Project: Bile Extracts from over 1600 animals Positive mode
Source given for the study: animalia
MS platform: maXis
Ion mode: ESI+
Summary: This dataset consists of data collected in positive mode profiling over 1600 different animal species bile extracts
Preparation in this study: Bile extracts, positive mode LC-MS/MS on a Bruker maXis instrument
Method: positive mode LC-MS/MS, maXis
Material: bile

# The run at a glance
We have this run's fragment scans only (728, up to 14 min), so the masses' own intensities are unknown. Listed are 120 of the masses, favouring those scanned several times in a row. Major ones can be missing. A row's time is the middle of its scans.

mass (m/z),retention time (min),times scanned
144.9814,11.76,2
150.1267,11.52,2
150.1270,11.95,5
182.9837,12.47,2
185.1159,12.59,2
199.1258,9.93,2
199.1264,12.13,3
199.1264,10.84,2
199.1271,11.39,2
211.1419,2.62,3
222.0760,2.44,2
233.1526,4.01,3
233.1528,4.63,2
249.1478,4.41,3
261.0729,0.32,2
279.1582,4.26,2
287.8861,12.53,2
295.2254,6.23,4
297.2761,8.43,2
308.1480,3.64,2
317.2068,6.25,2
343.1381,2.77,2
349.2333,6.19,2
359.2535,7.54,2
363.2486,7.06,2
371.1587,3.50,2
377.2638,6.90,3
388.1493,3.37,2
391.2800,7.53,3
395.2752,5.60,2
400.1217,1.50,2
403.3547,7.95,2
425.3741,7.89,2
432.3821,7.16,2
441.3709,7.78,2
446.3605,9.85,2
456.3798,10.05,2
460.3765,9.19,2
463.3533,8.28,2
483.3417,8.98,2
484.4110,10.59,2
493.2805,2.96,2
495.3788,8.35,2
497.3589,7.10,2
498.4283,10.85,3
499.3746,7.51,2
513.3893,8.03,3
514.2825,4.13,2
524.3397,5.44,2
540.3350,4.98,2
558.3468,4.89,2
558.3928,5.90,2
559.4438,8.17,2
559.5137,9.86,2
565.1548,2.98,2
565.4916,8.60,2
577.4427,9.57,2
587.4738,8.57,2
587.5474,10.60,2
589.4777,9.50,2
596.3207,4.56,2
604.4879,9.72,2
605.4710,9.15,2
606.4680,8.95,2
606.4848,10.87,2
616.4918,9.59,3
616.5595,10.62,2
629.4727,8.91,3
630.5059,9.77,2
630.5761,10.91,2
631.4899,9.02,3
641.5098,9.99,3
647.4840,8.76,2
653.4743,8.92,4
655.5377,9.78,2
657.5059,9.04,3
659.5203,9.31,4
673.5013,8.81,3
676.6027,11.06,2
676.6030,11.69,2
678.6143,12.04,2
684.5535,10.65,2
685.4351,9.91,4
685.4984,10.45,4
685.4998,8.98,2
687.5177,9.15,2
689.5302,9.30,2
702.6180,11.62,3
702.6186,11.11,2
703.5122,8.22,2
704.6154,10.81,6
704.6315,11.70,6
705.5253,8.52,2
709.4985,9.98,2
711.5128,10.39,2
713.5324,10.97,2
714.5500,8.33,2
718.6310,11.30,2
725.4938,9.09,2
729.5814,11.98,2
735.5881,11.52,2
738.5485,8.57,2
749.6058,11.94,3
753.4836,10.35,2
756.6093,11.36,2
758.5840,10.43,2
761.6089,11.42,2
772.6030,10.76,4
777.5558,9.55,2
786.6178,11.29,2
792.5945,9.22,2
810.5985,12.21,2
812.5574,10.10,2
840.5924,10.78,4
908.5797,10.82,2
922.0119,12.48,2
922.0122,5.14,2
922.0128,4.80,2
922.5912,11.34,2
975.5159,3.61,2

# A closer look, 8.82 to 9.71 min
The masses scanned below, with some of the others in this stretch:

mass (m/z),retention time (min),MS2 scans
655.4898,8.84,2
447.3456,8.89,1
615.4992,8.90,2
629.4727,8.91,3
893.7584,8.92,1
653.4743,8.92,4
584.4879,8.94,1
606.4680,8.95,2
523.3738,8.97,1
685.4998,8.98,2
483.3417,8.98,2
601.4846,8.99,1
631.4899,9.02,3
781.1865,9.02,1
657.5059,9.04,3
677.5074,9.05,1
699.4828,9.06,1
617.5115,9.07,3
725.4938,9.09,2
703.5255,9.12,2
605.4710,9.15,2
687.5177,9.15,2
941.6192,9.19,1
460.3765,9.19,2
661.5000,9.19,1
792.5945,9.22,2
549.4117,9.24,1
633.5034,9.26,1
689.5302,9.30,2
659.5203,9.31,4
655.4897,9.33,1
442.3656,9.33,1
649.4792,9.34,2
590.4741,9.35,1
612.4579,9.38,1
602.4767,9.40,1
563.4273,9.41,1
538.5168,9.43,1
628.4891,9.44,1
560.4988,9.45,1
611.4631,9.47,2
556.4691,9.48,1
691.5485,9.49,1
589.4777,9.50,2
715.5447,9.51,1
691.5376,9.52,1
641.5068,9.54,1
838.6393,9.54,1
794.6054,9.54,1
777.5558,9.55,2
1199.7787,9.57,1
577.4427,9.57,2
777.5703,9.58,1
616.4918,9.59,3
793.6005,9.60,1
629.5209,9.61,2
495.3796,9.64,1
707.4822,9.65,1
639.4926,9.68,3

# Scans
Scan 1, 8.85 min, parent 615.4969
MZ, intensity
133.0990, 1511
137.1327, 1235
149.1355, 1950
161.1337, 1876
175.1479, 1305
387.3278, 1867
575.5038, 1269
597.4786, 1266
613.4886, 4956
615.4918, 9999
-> Best ion formula, uncertain: C39H67O5+.

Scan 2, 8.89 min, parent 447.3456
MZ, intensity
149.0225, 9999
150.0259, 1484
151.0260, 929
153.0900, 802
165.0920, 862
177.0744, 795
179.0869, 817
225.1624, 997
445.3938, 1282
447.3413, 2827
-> Likely formula C28H46O4 ([M+H]+, ion C28H47O4+). Likely class: Benzene and substituted derivatives.
Peak formulas, by exact mass: 149.0225 = C8H5O3+; 153.0900 = C9H13O2+; 225.1624 = C17H21+; 447.3413 = precursor
Ranked candidates for C28H46O4 [M+H]+: Didecyl phthalate, CCCCCCCCCCOC(=O)c1ccccc1C(=O)OCCCCCCCCCC 0.13; bis(2-propylheptyl) benzene-1,2-dicarboxylate, CCCCCC(CCC)COC(=O)c1ccccc1C(=O)OCC(CCC)CCCCC 0.05; 2-O-dodecyl 1-O-octyl benzene-1,2-dicarboxylate, CCCCCCCCCCCCOC(=O)c1ccccc1C(=O)OCCCCCCCC 0.04; something else 0.78

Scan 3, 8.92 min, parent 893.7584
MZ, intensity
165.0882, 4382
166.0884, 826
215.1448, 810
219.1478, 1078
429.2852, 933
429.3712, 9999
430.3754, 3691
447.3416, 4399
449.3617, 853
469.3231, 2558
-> The ion is C58H101O6+. A better scan would help confirm this. Some main peaks are unassigned, so the spectrum may be mixed.

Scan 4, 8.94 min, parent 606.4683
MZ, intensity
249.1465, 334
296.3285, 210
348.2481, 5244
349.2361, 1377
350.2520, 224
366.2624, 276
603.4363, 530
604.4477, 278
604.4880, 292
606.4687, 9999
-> Ranked ion formulas (unconfirmed): C36H64NO6+ 0.18.

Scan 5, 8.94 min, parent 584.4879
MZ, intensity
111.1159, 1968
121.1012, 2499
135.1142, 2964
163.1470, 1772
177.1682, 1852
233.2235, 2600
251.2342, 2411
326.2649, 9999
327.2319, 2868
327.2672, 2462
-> Small ions: 121.1012 C9H13+, 111.1159 C8H15+.

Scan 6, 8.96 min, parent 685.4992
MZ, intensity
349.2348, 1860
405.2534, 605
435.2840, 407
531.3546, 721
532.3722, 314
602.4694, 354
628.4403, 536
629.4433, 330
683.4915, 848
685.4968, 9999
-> Unknown.

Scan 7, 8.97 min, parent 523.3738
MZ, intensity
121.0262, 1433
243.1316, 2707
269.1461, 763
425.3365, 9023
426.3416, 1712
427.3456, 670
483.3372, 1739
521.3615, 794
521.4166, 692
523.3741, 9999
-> Best ion formula, uncertain: C32H52NaO4+.
Peak formulas, by exact mass: 121.0262 = C5H6NaO2+; 425.3365 = C27H46NaO2+; 523.3741 = precursor

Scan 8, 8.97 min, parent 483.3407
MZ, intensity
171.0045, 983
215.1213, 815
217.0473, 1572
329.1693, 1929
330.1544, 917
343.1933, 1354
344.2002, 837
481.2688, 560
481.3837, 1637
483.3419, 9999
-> Best ion formula, uncertain: C26H47N2O6+. This ion alone may not settle the call.

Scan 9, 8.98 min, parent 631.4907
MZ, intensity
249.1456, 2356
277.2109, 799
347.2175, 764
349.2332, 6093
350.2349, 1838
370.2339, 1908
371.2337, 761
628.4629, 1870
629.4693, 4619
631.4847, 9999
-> Likely formula C37H68O6 ([M+Na]+, ion C37H68NaO6+). Likely class: Glycerolipids. A better scan would help confirm this.
Peak formulas, by exact mass: 249.1456 = C13H22NaO3+; 277.2109 = C16H30NaO2+; 347.2175 = C19H32NaO4+; 349.2332 = C19H34NaO4+; 631.4847 = precursor

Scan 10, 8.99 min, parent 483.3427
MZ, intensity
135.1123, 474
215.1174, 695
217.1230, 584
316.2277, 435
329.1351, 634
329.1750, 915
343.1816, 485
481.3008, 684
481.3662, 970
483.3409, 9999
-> Best ion formula, uncertain: C26H47N2O6+. This ion alone may not settle the call.

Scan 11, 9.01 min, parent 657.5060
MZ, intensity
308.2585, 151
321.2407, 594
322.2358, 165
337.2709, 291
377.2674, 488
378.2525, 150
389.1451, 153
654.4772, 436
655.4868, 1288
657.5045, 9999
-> Best ion formula, uncertain: C39H70NaO6+. A better scan would help confirm this.

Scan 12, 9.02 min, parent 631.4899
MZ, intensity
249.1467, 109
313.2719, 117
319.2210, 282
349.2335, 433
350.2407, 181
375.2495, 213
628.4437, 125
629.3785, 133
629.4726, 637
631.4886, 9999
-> The ion is C37H68NaO6+. Likely class: Glycerolipids. A better scan would help confirm this.
Peak formulas, by exact mass: 313.2719 = C19H37O3+; 319.2210 = C18H32NaO3+; 375.2495 = C21H36NaO4+; 631.4886 = precursor

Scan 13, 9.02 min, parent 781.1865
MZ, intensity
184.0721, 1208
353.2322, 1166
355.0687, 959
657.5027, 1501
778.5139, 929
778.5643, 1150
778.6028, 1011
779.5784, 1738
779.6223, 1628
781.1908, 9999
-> Reads as siloxane background ion. A better scan would help confirm this.

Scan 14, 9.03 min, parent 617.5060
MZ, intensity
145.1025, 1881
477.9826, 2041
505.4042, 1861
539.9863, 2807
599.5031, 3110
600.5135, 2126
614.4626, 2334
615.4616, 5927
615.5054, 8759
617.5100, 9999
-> Unknown.

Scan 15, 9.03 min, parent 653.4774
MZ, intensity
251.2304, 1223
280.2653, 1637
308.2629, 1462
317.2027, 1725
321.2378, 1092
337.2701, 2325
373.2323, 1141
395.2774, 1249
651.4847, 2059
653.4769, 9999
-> Unknown.

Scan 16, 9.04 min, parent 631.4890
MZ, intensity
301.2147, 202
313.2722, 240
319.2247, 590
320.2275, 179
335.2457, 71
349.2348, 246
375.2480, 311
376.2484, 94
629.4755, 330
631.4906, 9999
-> Best ion formula, uncertain: C37H68NaO6+.
Peak formulas, by exact mass: 313.2722 = C19H37O3+; 375.2480 = C21H36NaO4+; 631.4906 = precursor

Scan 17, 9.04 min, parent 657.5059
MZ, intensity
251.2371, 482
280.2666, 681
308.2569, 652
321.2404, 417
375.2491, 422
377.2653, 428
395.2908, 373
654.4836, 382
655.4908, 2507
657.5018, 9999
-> Best ion formula, uncertain: C39H70NaO6+. A better scan would help confirm this.

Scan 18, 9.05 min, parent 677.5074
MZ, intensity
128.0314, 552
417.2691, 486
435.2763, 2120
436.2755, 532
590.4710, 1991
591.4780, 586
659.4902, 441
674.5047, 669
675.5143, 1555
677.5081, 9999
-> Best ion formula, uncertain: C37H70N2NaO7+.
Peak formulas, by exact mass: 128.0314 = C3H7NNaO3+; 417.2691 = C22H38N2NaO4+; 590.4710 = C34H65NNaO5+; 659.4902 = C37H68N2NaO6+; 677.5081 = precursor
Ranked candidates for C37H70N2O7 [M+Na]+: CC(C)CCCCCCCCCCCC(=O)OC(CCCCCCCCCCCC(C)C)CC(=O)NCC(=O)NC(CO)C(=O)O 0.39; something else 0.61

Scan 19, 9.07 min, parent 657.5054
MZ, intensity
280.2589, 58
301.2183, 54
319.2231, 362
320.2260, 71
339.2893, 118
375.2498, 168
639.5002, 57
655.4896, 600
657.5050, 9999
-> The ion is C39H70NaO6+.

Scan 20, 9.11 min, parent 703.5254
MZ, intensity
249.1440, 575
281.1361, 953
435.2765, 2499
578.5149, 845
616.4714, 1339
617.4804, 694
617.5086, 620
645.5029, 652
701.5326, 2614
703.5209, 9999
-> Not annotated.

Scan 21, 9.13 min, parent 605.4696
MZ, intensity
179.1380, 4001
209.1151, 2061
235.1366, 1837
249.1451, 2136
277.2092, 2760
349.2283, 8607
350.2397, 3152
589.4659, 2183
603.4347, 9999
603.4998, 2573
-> Best ion formula, uncertain: C35H66NaO6+. A better scan would help confirm this.

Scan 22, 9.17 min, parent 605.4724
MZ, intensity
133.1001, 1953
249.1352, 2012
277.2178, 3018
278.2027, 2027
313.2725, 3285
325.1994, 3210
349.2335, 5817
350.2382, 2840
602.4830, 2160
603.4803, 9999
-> Not annotated.

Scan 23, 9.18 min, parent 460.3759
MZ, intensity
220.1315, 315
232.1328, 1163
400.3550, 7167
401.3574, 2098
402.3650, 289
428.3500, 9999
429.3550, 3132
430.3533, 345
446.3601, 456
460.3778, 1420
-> Losses from the precursor: CH4O to 428.3500, C2H4O2 to 400.3550.

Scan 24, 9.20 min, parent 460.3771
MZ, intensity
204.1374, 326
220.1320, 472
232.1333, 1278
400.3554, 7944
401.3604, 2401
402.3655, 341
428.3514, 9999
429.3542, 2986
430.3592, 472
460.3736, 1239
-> Losses from the precursor: CH4O to 428.3514, C2H4O2 to 400.3554. Ranked ion formulas (unconfirmed): C29H50NO3+ 0.64. The first would be C29H49NO3 as [M+H]+. Assuming C29H50NO3+: fragment formulas: 428.3514 C28H46NO2+, 400.3554 C27H46NO+, 232.1333 C14H18NO2+, 220.1320 C13H18NO2+.

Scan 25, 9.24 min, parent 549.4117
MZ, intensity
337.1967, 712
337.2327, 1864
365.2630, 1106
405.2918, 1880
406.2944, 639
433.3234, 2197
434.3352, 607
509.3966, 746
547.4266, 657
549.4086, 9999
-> Best ion formula, uncertain: C31H58NaO6+. A better scan would help confirm this.

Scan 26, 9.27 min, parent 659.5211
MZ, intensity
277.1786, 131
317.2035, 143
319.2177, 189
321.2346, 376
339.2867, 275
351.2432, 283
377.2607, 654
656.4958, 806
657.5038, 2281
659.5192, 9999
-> The ion is C39H72NaO6+.

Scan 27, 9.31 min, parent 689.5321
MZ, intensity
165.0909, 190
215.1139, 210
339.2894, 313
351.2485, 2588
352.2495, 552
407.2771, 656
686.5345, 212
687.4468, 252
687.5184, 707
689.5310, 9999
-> Best ion formula, uncertain: C40H74NaO7+.
Peak formulas, by exact mass: 165.0909 = C10H13O2+; 339.2894 = C21H39O3+; 351.2485 = C19H36NaO4+; 689.5310 = precursor

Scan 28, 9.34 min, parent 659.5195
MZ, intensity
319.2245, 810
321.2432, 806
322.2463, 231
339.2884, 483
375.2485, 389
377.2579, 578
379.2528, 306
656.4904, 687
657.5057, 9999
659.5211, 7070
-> The ion is C39H72NaO6+.

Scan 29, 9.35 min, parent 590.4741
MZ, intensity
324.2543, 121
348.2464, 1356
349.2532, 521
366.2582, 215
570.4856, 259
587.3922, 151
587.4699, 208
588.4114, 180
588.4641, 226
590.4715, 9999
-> Best ion formula, uncertain: C34H65NNaO5+. A better scan would help confirm this.

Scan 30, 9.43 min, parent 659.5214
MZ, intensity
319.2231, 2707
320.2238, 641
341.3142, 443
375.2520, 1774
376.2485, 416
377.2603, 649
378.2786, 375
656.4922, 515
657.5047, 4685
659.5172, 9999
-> Best ion formula, uncertain: C39H72NaO6+. A better scan would help confirm this.

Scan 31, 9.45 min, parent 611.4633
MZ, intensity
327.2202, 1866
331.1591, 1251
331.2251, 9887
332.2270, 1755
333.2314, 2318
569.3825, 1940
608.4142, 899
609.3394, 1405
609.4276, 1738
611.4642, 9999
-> Best ion formula, uncertain: C39H63O5+.

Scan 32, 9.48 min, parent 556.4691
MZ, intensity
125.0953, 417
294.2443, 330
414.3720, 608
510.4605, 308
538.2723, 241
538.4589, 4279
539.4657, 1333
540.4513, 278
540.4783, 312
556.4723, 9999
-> Best ion formula, uncertain: C36H62NO3+.
Peak formulas, by exact mass: 125.0953 = C8H13O+; 414.3720 = C28H48NO+; 538.4589 = C36H60NO2+; 556.4723 = precursor

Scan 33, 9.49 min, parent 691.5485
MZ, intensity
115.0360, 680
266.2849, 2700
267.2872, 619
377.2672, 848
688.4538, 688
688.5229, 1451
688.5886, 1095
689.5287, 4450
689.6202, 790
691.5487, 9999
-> No annotation.

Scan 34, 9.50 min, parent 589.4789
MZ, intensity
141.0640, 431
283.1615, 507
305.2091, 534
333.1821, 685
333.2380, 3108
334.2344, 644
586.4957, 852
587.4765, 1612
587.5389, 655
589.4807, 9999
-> The ion is C35H66NaO5+. A better scan would help confirm this.

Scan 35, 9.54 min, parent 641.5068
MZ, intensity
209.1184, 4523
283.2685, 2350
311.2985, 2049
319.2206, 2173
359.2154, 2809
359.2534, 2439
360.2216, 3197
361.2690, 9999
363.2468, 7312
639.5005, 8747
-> Best ion formula, uncertain: C41H69O5+. A better scan would help confirm this.

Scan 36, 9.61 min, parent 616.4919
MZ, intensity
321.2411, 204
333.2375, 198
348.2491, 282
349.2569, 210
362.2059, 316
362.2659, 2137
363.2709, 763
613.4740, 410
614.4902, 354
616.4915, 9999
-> Best ion formula, uncertain: C38H66NO5+.
Peak formulas, by exact mass: 321.2411 = C20H33O3+; 362.2659 = C22H36NO3+; 616.4915 = precursor
Ranked candidates for C38H65NO5 [M+H]+: CCC=CCC=CCC=CC(CCCCCCCCC(=O)NCC(=O)O)OC(=O)CCCCCCCC=CCCCCCC 0.14; something else 0.86

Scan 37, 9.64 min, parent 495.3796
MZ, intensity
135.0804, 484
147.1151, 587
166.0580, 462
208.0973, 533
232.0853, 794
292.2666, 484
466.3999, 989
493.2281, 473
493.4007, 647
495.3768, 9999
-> The ion is C31H52NaO3+. This ion alone may not settle the call.

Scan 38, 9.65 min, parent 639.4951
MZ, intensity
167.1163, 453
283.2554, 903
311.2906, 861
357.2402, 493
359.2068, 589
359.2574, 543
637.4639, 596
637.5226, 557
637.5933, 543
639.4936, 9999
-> Best ion formula, uncertain: C41H67O5+. A better scan would help confirm this.

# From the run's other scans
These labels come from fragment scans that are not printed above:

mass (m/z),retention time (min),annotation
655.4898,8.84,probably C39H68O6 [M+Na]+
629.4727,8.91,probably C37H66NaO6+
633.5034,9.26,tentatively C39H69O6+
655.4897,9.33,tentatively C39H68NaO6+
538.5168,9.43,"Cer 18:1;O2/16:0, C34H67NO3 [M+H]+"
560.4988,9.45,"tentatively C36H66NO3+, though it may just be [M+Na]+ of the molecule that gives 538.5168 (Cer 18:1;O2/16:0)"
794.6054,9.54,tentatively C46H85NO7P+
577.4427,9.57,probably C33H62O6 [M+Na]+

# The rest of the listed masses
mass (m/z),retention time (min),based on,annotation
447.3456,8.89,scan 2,probably C28H46O4 [M+H]+
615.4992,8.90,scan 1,tentatively C39H67O5+
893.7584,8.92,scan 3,probably C58H101O6+ (the spectrum may be mixed)
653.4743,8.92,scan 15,unassigned
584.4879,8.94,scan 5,unassigned
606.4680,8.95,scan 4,unassigned
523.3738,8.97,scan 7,tentatively C32H52NaO4+
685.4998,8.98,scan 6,unassigned
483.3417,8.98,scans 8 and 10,tentatively C26H47N2O6+
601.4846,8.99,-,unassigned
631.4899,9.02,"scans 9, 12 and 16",probably C37H68O6 [M+Na]+
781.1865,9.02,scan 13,probably a siloxane background ion
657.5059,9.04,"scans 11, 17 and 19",tentatively C39H70NaO6+
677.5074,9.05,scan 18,tentatively C37H70N2NaO7+
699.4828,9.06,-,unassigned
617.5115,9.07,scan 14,unassigned
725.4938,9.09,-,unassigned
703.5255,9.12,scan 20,unassigned
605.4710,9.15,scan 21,tentatively C35H66NaO6+
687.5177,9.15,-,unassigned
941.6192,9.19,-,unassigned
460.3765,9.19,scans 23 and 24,unassigned
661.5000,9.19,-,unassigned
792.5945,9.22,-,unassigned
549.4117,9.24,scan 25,tentatively C31H58NaO6+
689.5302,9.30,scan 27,tentatively C40H74NaO7+
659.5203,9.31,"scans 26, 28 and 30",probably C39H72NaO6+
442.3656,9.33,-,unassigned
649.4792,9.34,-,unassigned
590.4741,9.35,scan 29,tentatively C34H65NNaO5+
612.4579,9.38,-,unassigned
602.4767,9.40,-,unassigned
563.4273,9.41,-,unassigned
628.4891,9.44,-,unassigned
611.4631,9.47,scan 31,tentatively C39H63O5+
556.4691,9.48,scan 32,tentatively C36H62NO3+
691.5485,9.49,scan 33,unassigned
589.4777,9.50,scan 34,probably C35H66NaO5+
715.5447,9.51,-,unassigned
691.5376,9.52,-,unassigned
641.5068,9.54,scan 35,tentatively C41H69O5+
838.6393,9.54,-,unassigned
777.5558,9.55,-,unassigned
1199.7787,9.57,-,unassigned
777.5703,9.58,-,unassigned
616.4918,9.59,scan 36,tentatively C38H66NO5+
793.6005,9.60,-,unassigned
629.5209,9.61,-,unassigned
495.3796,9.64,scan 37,probably C31H52NaO3+
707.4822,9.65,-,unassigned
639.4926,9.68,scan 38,tentatively C41H67O5+